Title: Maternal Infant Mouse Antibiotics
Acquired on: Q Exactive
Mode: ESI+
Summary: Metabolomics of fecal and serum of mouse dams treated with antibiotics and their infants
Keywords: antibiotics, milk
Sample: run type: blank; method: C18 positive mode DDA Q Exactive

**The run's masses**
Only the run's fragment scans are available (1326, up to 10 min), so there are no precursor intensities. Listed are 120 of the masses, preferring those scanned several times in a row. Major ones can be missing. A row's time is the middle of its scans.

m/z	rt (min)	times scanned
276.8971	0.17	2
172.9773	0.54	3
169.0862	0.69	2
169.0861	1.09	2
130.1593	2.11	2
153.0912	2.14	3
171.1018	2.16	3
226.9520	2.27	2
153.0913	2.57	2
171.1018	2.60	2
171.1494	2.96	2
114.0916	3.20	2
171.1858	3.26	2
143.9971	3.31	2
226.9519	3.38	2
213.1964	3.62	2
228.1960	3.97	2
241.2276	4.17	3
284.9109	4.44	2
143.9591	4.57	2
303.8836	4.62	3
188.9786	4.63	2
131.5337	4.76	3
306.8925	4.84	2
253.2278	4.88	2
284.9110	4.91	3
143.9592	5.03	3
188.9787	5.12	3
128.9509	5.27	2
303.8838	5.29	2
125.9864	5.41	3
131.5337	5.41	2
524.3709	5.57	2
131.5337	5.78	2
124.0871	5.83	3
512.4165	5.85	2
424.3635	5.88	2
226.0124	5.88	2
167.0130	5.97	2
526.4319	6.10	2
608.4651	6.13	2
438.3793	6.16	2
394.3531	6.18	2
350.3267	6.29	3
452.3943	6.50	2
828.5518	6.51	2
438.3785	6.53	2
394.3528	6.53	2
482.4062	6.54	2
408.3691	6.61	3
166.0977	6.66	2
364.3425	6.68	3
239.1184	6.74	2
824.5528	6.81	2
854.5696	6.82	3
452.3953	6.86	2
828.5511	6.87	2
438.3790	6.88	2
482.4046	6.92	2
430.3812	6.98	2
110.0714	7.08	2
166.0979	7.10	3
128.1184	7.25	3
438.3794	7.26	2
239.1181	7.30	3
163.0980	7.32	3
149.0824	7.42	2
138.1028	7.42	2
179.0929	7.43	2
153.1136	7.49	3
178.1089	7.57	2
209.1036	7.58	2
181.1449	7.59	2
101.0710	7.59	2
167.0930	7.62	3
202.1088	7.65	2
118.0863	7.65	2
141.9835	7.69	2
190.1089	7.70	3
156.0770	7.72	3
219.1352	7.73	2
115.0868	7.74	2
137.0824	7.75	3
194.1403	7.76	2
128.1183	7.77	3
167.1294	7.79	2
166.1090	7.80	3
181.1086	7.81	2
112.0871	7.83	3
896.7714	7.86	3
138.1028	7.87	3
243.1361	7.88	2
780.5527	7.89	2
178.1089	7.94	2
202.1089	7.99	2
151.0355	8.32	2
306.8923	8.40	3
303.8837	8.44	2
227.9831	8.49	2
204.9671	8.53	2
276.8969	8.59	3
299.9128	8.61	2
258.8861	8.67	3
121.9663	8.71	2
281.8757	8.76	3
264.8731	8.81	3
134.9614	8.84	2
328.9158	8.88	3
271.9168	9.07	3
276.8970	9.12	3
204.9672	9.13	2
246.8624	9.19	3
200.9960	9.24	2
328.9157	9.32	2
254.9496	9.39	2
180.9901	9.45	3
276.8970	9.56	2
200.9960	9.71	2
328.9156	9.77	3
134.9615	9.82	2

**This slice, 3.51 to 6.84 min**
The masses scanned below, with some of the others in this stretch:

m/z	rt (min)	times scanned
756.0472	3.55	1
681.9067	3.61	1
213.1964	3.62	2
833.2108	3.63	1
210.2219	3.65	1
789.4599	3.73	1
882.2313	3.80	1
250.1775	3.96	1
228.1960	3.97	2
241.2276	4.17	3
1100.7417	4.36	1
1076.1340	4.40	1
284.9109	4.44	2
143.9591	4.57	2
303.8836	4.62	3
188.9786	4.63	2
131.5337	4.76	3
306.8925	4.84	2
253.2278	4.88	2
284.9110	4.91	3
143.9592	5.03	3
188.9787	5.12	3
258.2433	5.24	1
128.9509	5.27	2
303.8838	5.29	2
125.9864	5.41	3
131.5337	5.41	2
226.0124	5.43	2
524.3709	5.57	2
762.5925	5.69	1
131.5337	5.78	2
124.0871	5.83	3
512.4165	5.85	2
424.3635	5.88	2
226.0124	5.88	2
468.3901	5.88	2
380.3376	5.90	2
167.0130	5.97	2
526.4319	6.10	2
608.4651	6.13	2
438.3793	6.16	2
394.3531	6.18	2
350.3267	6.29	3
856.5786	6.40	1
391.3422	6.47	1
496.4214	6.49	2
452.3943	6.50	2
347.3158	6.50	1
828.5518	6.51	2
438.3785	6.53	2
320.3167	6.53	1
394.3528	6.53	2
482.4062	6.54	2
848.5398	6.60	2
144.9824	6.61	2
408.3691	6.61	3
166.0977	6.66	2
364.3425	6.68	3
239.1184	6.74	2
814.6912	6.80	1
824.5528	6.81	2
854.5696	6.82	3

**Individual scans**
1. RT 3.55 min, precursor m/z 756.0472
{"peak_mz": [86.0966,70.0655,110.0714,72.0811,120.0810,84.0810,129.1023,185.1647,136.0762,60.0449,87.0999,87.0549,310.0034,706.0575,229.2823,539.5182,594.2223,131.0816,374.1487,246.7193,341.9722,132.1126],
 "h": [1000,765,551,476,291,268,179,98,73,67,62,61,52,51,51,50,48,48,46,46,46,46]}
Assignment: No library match. Formula: undetermined. Small ions: 136.0762 C8H10NO+, 129.1023 C6H13N2O+, 120.0810 C8H10N+, 110.0714 C5H8N3+, 87.0549 C3H7N2O+, 86.0966 C5H12N+, 84.0810 C5H10N+, 72.0811 C4H10N+, 70.0655 C4H8N+, 60.0449 C2H6NO+.

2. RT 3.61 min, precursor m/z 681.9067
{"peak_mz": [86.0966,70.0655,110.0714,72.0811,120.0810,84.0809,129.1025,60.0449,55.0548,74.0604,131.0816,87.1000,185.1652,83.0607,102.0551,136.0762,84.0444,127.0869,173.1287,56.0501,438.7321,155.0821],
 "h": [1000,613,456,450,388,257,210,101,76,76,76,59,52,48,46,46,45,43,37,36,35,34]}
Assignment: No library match. Formula: undetermined. Small ions: 131.0816 C5H11N2O2+, 129.1025 C6H13N2O+, 120.0810 C8H10N+, 110.0714 C5H8N3+, 86.0966 C5H12N+, 84.0809 C5H10N+, 74.0604 C3H8NO+, 72.0811 C4H10N+, 70.0655 C4H8N+, 60.0449 C2H6NO+, 55.0548 C4H7+.

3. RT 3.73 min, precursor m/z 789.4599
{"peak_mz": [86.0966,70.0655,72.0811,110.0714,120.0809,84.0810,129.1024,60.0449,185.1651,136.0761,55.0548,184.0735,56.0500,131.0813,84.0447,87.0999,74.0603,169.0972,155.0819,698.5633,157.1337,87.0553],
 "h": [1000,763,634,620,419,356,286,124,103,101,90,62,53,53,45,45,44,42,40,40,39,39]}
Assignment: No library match. Formula: undetermined. Small ions: 136.0761 C8H10NO+, 131.0813 C5H11N2O2+, 129.1024 C6H13N2O+, 120.0809 C8H10N+, 110.0714 C5H8N3+, 86.0966 C5H12N+, 84.0810 C5H10N+, 72.0811 C4H10N+, 70.0655 C4H8N+, 60.0449 C2H6NO+, 56.0500 C3H6N+, 55.0548 C4H7+.

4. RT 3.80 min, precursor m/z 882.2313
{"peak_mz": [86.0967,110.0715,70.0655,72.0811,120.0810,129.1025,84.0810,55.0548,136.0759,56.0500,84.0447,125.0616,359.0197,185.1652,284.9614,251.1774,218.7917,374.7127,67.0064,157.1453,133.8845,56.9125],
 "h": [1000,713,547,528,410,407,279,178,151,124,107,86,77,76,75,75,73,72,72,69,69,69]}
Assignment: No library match. Formula: undetermined. Small ions: 157.1453 C7H17N4+, 136.0759 C8H10NO+, 129.1025 C6H13N2O+, 120.0810 C8H10N+, 110.0715 C5H8N3+, 86.0967 C5H12N+, 84.0810 C5H10N+, 84.0447 C4H6NO+, 72.0811 C4H10N+, 70.0655 C4H8N+, 56.0500 C3H6N+, 55.0548 C4H7+.

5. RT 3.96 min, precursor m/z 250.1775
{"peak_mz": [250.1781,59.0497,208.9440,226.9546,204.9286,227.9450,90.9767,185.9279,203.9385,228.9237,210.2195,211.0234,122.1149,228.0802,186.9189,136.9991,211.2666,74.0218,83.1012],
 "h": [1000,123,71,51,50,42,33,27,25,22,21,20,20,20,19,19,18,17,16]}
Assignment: Best ion formula, uncertain: C13H25NNaO2+. Another ion of the same compound would help confirm this.

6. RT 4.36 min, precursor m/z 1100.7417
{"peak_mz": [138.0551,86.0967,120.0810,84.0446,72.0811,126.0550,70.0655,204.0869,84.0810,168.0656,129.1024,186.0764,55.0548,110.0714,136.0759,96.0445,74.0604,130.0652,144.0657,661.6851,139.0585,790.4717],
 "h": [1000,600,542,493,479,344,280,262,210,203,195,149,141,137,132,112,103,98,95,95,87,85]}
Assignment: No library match. Formula: undetermined. Small ions: 168.0656 C8H10NO3+, 144.0657 C6H10NO3+, 138.0551 C7H8NO2+, 136.0759 C8H10NO+, 130.0652 C9H8N+, 129.1024 C6H13N2O+, 126.0550 C6H8NO2+, 120.0810 C8H10N+, 110.0714 C5H8N3+, 96.0445 C5H6NO+, 86.0967 C5H12N+, 84.0810 C5H10N+, 84.0446 C4H6NO+, 74.0604 C3H8NO+, 72.0811 C4H10N+, 70.0655 C4H8N+, 55.0548 C4H7+.

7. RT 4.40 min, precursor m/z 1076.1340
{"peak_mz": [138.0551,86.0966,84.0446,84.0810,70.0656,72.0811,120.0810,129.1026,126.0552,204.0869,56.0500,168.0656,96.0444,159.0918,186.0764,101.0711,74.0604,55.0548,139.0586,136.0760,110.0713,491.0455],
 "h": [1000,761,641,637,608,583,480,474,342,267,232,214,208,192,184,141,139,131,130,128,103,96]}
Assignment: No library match. Formula: undetermined. Small ions: 168.0656 C8H10NO3+, 159.0918 C10H11N2+, 138.0551 C7H8NO2+, 136.0760 C8H10NO+, 129.1026 C6H13N2O+, 126.0552 C6H8NO2+, 120.0810 C8H10N+, 110.0713 C5H8N3+, 101.0711 C4H9N2O+, 96.0444 C5H6NO+, 86.0966 C5H12N+, 84.0810 C5H10N+, 84.0446 C4H6NO+, 74.0604 C3H8NO+, 72.0811 C4H10N+, 70.0656 C4H8N+, 56.0500 C3H6N+, 55.0548 C4H7+.

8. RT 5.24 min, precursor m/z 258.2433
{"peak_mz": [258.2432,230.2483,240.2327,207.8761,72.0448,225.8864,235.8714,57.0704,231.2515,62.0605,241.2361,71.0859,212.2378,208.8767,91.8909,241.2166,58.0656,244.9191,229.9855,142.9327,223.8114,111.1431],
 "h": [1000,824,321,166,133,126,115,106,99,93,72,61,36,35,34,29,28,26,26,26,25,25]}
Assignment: Ion C15H32NO2+, likely [M+H]+ of C15H31NO2; structure open. (p = 0.89).
Fragment ions:
- 258.2432 = precursor
- 240.2327 = C15H30NO+
- 230.2483 = C14H32NO+
- 212.2378 = C14H30N+
- 72.0448 = C3H6NO+
- 71.0859 = C5H11+
- 62.0605 = C2H8NO+
- 57.0704 = C4H9+
Chance of each structure for C15H31NO2 [M+H]+:
- CCCCCCCCCCCCN(C=O)CCO (in silico), p=20%
- not listed, p=80%

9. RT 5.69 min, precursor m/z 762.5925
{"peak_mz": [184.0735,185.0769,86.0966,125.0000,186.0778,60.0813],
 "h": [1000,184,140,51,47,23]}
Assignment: A weak lead: PC 34:1, C42H82NO8P, [M+H]+. What was isolated is the M+2 isotope of that ion. (p = 0.66)

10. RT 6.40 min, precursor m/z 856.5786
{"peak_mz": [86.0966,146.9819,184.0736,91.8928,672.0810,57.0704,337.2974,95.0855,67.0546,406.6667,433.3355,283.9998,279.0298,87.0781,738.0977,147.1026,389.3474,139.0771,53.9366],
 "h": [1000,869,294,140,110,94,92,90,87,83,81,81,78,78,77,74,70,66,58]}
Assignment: Likely the lipid PC 42:10 (C50H80NO8P, [M+H]+). What was isolated is the M+2 isotope of that ion. (p = 0.76)

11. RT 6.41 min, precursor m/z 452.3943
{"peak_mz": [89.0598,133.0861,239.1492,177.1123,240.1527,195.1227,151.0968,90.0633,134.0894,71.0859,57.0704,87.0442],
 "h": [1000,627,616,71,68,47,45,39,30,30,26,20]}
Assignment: Likely CCCCCCCCCCCCCCOCCOCCOCCOCCOCCO or a close isomer (C24H50O6, [M+NH4]+). (p = 0.75).
Fragment ions:
- 239.1492 = C10H23O6+
- 195.1227 = C8H19O5+
- 151.0968 = C6H15O4+

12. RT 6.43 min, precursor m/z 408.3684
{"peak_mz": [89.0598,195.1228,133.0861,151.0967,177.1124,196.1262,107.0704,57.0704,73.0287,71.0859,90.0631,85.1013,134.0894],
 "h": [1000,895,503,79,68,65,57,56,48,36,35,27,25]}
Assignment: Tentatively 2-[2-[2-(2-tetradecoxyethoxy)ethoxy]ethoxy]ethanol, CCCCCCCCCCCCCCOCCOCCOCCOCCO or a related isomer (C22H46O5, [M+NH4]+). (p = 0.64).
Fragment ions:
- 195.1228 = C8H19O5+
- 151.0967 = C6H15O4+
- 107.0704 = C4H11O3+
- 73.0287 = C3H5O2+
- 57.0704 = C4H9+

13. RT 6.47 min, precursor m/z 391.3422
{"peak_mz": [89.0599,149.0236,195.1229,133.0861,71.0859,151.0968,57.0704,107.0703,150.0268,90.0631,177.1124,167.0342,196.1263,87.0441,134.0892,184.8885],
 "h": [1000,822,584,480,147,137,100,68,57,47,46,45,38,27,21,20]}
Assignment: Tentatively 2-[2-[2-(2-tetradecoxyethoxy)ethoxy]ethoxy]ethanol, CCCCCCCCCCCCCCOCCOCCOCCOCCO or a related isomer (C22H46O5, [M+H]+). (p = 0.65).
Fragment ions:
- 195.1229 = C8H19O5+
- 151.0968 = C6H15O4+
- 107.0703 = C4H11O3+
- 71.0859 = C5H11+
- 57.0704 = C4H9+

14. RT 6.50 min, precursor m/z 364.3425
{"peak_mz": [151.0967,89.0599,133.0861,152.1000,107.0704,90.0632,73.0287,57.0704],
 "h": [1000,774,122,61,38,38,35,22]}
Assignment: Tentatively 2-[2-(2-tetradecoxyethoxy)ethoxy]ethanol, CCCCCCCCCCCCCCOCCOCCOCCO or a related isomer (C20H42O4, [M+NH4]+). (p = 0.59).
Fragment ions:
- 151.0967 = C6H15O4+

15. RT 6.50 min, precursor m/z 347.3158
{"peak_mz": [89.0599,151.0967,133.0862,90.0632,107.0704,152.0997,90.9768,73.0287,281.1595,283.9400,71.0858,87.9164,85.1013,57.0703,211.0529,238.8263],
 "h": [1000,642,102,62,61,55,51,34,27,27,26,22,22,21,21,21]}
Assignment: Likely 2-[2-(2-tetradecoxyethoxy)ethoxy]ethanol, CCCCCCCCCCCCCCOCCOCCOCCO or a close isomer (C20H42O4, [M+H]+). (p = 0.74). Likely class: Organooxygen compounds.
Fragment ions:
- 151.0967 = C6H15O4+
- 107.0704 = C4H11O3+

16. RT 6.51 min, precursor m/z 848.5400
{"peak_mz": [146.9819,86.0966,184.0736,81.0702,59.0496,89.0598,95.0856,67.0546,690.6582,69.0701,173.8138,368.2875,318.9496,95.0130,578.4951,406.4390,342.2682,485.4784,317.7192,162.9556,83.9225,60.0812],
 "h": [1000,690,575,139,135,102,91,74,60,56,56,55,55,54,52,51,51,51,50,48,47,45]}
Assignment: Best ion formula, uncertain: C45H80NNaO10P+. Another ion of the same compound would help confirm this. (p = 0.52).
Fragment ions:
- 578.4951 = C39H64NO2+
- 146.9819 = C2H5NaO4P+
- 95.0856 = C7H11+
- 95.0130 = C5H3O2+
- 86.0966 = C5H12N+
- 81.0702 = C6H9+
- 69.0701 = C5H9+
- 67.0546 = C5H7+
- 60.0812 = C3H10N+
- 59.0496 = C3H7O+

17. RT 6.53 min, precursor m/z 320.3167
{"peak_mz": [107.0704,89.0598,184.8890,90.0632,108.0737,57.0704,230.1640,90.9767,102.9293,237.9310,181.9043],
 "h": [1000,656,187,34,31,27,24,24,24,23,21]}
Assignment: Tentatively 2-(2-tetradecoxyethoxy)ethanol, CCCCCCCCCCCCCCOCCOCCO or a related isomer (C18H38O3, [M+NH4]+). (p = 0.51).
Fragment ions:
- 107.0704 = C4H11O3+

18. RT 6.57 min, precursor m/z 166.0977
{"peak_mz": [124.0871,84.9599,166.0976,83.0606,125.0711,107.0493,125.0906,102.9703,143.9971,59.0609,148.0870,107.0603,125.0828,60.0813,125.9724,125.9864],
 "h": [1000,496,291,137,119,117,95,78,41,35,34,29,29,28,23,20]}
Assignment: Ion C8H12N3O+, likely [M+H]+ of C8H11N3O; structure open. (p = 0.86).
Fragment ions:
- 166.0976 = precursor
- 125.0711 = C6H9N2O+
- 124.0871 = C6H10N3+
- 107.0493 = C7H7O+
- 83.0606 = C4H7N2+
Chance of each structure for C8H11N3O [M+H]+:
- N-(2,4-diaminophenyl)acetamide, CC(=O)Nc1ccc(N)cc1N, p=8%
- CC(=O)Nc1cnc(C)nc1C (in silico), p=5%
- N-(2,5-dimethylpyrimidin-4-yl)acetamide, CC(=O)Nc1nc(C)ncc1C (in silico), p=3%
- not listed, p=84%

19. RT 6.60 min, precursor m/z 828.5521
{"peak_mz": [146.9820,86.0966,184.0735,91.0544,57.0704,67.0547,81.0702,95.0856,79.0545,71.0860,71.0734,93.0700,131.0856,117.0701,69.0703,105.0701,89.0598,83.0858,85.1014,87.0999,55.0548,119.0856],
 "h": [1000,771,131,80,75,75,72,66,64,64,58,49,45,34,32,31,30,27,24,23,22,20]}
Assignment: Likely the lipid PC 38:6 (C46H80NO8P, [M+Na]+). (p = 0.83).
Fragment ions:
- 146.9820 = C2H5NaO4P+
- 131.0856 = C10H11+
- 95.0856 = C7H11+
- 93.0700 = C7H9+
- 91.0544 = C7H7+
- 86.0966 = C5H12N+
- 81.0702 = C6H9+
- 79.0545 = C6H7+
- 71.0860 = C5H11+
- 67.0547 = C5H7+
- 57.0704 = C4H9+

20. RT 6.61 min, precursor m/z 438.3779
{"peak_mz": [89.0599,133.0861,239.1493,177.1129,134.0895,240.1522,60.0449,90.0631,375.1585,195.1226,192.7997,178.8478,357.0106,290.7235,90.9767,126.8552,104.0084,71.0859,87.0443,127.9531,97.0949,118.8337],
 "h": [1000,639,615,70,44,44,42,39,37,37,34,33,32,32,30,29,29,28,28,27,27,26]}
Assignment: Ion C23H52NO6+, likely [M+NH4]+ of C23H48O6; structure open. (p = 0.89).
Fragment ions:
- 239.1493 = C10H23O6+
Chance of each structure for C23H48O6 [M+NH4]+:
- 2-[2-[2-[2-(2-tridecoxyethoxy)ethoxy]ethoxy]ethoxy]ethanol, CCCCCCCCCCCCCOCCOCCOCCOCCOCCO, p=13%
- CCCCCCCCCCCC(C)OCCOCCOCCOCCOCCO (in silico), p=8%
- CCCCCCCC(CCCCC)OCCOCCOCCOCCOCCO, p=3%
- not listed, p=76%

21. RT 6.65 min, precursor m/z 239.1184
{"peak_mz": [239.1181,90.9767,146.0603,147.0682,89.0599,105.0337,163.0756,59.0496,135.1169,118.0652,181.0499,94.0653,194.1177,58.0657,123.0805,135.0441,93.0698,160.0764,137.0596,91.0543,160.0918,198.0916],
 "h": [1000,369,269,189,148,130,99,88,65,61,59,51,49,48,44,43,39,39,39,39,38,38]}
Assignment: Best ion formula, uncertain: C15H15N2O+. The call may need more than this one scan. (p = 0.84).
Fragment ions:
- 239.1181 = precursor
- 198.0916 = C13H12NO+
- 160.0764 = C10H10NO+
- 147.0682 = C9H9NO+•
- 146.0603 = C9H8NO+
- 123.0805 = C8H11O+
- 118.0652 = C8H8N+
- 105.0337 = C7H5O+
- 94.0653 = C6H8N+
- 93.0698 = C7H9+
- 91.0543 = C7H7+
- 59.0496 = C3H7O+
- 58.0657 = C3H8N+

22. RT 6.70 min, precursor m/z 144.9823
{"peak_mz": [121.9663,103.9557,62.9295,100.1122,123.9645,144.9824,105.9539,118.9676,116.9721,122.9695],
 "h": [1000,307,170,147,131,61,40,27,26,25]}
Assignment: Reads as inorganic or metal-containing ion. (p = 0.80)

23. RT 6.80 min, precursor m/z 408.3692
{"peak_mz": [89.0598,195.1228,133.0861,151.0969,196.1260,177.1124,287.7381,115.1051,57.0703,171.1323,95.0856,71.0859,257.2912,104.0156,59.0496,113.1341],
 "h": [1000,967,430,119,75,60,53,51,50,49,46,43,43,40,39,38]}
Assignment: Tentatively 2-[2-[2-(2-tetradecoxyethoxy)ethoxy]ethoxy]ethanol, CCCCCCCCCCCCCCOCCOCCOCCOCCO or a related isomer (C22H46O5, [M+NH4]+). (p = 0.63). Likely class: Organooxygen compounds.
Fragment ions:
- 195.1228 = C8H19O5+
- 151.0969 = C6H15O4+
- 95.0856 = C7H11+
- 71.0859 = C5H11+
- 57.0703 = C4H9+

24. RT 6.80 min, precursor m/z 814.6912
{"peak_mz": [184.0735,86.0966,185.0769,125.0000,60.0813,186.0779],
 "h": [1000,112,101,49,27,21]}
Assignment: [M+H]+ of SM 42:2;O2, C47H93N2O6P. What was isolated is the M+1 isotope of that ion. (p = 0.93)

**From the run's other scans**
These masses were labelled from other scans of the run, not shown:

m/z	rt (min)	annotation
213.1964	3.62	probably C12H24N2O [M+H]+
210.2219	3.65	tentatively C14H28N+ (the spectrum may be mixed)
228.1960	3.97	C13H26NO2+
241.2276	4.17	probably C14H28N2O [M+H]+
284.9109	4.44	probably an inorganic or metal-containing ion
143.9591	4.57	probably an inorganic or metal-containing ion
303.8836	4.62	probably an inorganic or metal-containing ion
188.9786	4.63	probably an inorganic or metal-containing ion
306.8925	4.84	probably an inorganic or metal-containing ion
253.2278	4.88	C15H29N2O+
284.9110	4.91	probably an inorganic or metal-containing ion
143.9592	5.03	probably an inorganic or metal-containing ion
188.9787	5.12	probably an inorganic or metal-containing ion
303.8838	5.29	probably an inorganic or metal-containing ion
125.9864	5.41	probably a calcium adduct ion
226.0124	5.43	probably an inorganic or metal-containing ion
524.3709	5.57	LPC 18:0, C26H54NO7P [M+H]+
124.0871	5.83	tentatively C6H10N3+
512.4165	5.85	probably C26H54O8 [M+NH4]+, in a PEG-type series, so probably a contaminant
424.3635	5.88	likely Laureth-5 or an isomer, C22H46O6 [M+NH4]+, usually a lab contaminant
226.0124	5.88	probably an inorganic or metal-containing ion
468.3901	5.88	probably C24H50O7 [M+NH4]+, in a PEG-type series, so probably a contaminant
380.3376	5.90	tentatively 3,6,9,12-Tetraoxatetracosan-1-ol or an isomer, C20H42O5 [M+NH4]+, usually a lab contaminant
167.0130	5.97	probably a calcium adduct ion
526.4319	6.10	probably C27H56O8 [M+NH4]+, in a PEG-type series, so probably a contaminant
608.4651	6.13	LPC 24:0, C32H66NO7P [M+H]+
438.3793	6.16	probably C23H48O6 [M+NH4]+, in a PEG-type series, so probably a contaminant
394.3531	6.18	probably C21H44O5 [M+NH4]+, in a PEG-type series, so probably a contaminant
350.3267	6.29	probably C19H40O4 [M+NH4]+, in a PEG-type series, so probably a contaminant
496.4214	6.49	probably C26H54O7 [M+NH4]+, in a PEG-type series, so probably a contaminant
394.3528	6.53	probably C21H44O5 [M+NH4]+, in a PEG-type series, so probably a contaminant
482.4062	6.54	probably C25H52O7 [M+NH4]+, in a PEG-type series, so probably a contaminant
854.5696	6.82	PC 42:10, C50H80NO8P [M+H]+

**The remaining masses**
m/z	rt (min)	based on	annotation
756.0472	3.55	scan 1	no label
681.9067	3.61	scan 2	no label
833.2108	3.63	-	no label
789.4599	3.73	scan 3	no label
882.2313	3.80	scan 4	no label
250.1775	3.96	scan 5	tentatively C13H25NNaO2+
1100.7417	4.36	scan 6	no label
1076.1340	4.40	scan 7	no label
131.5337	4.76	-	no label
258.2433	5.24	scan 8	probably C15H31NO2 [M+H]+
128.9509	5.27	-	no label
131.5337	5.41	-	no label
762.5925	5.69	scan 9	perhaps an isotope peak of C42H83NO8P+
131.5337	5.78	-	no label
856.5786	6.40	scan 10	perhaps an isotope peak of C50H81NO8P+
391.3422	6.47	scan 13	tentatively 2-[2-[2-(2-tetradecoxyethoxy)ethoxy]ethoxy]ethanol or an isomer, C22H46O5 [M+H]+, usually a lab contaminant
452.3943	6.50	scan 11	likely CCCCCCCCCCCCCCOCCOCCOCCOCCOCCO or an isomer, C24H50O6 [M+NH4]+, usually a lab contaminant
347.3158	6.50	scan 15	likely 2-[2-(2-tetradecoxyethoxy)ethoxy]ethanol or an isomer, C20H42O4 [M+H]+, usually a lab contaminant
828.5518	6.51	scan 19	likely PC 38:6, C46H80NO8P [M+Na]+
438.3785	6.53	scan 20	probably C23H48O6 [M+NH4]+, in a PEG-type series, so probably a contaminant
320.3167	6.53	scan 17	tentatively 2-(2-tetradecoxyethoxy)ethanol or an isomer, C18H38O3 [M+NH4]+, usually a lab contaminant
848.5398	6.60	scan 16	tentatively C45H80NNaO10P+
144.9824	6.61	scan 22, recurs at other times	probably an inorganic or metal-containing ion (perhaps background, or a peak's tail)
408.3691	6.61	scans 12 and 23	tentatively 2-[2-[2-(2-tetradecoxyethoxy)ethoxy]ethoxy]ethanol or an isomer, C22H46O5 [M+NH4]+, usually a lab contaminant
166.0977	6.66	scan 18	probably C8H11N3O [M+H]+
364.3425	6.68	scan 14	tentatively 2-[2-(2-tetradecoxyethoxy)ethoxy]ethanol or an isomer, C20H42O4 [M+NH4]+, usually a lab contaminant
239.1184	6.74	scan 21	tentatively C15H15N2O+
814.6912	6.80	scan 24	perhaps an isotope peak of C47H94N2O6P+
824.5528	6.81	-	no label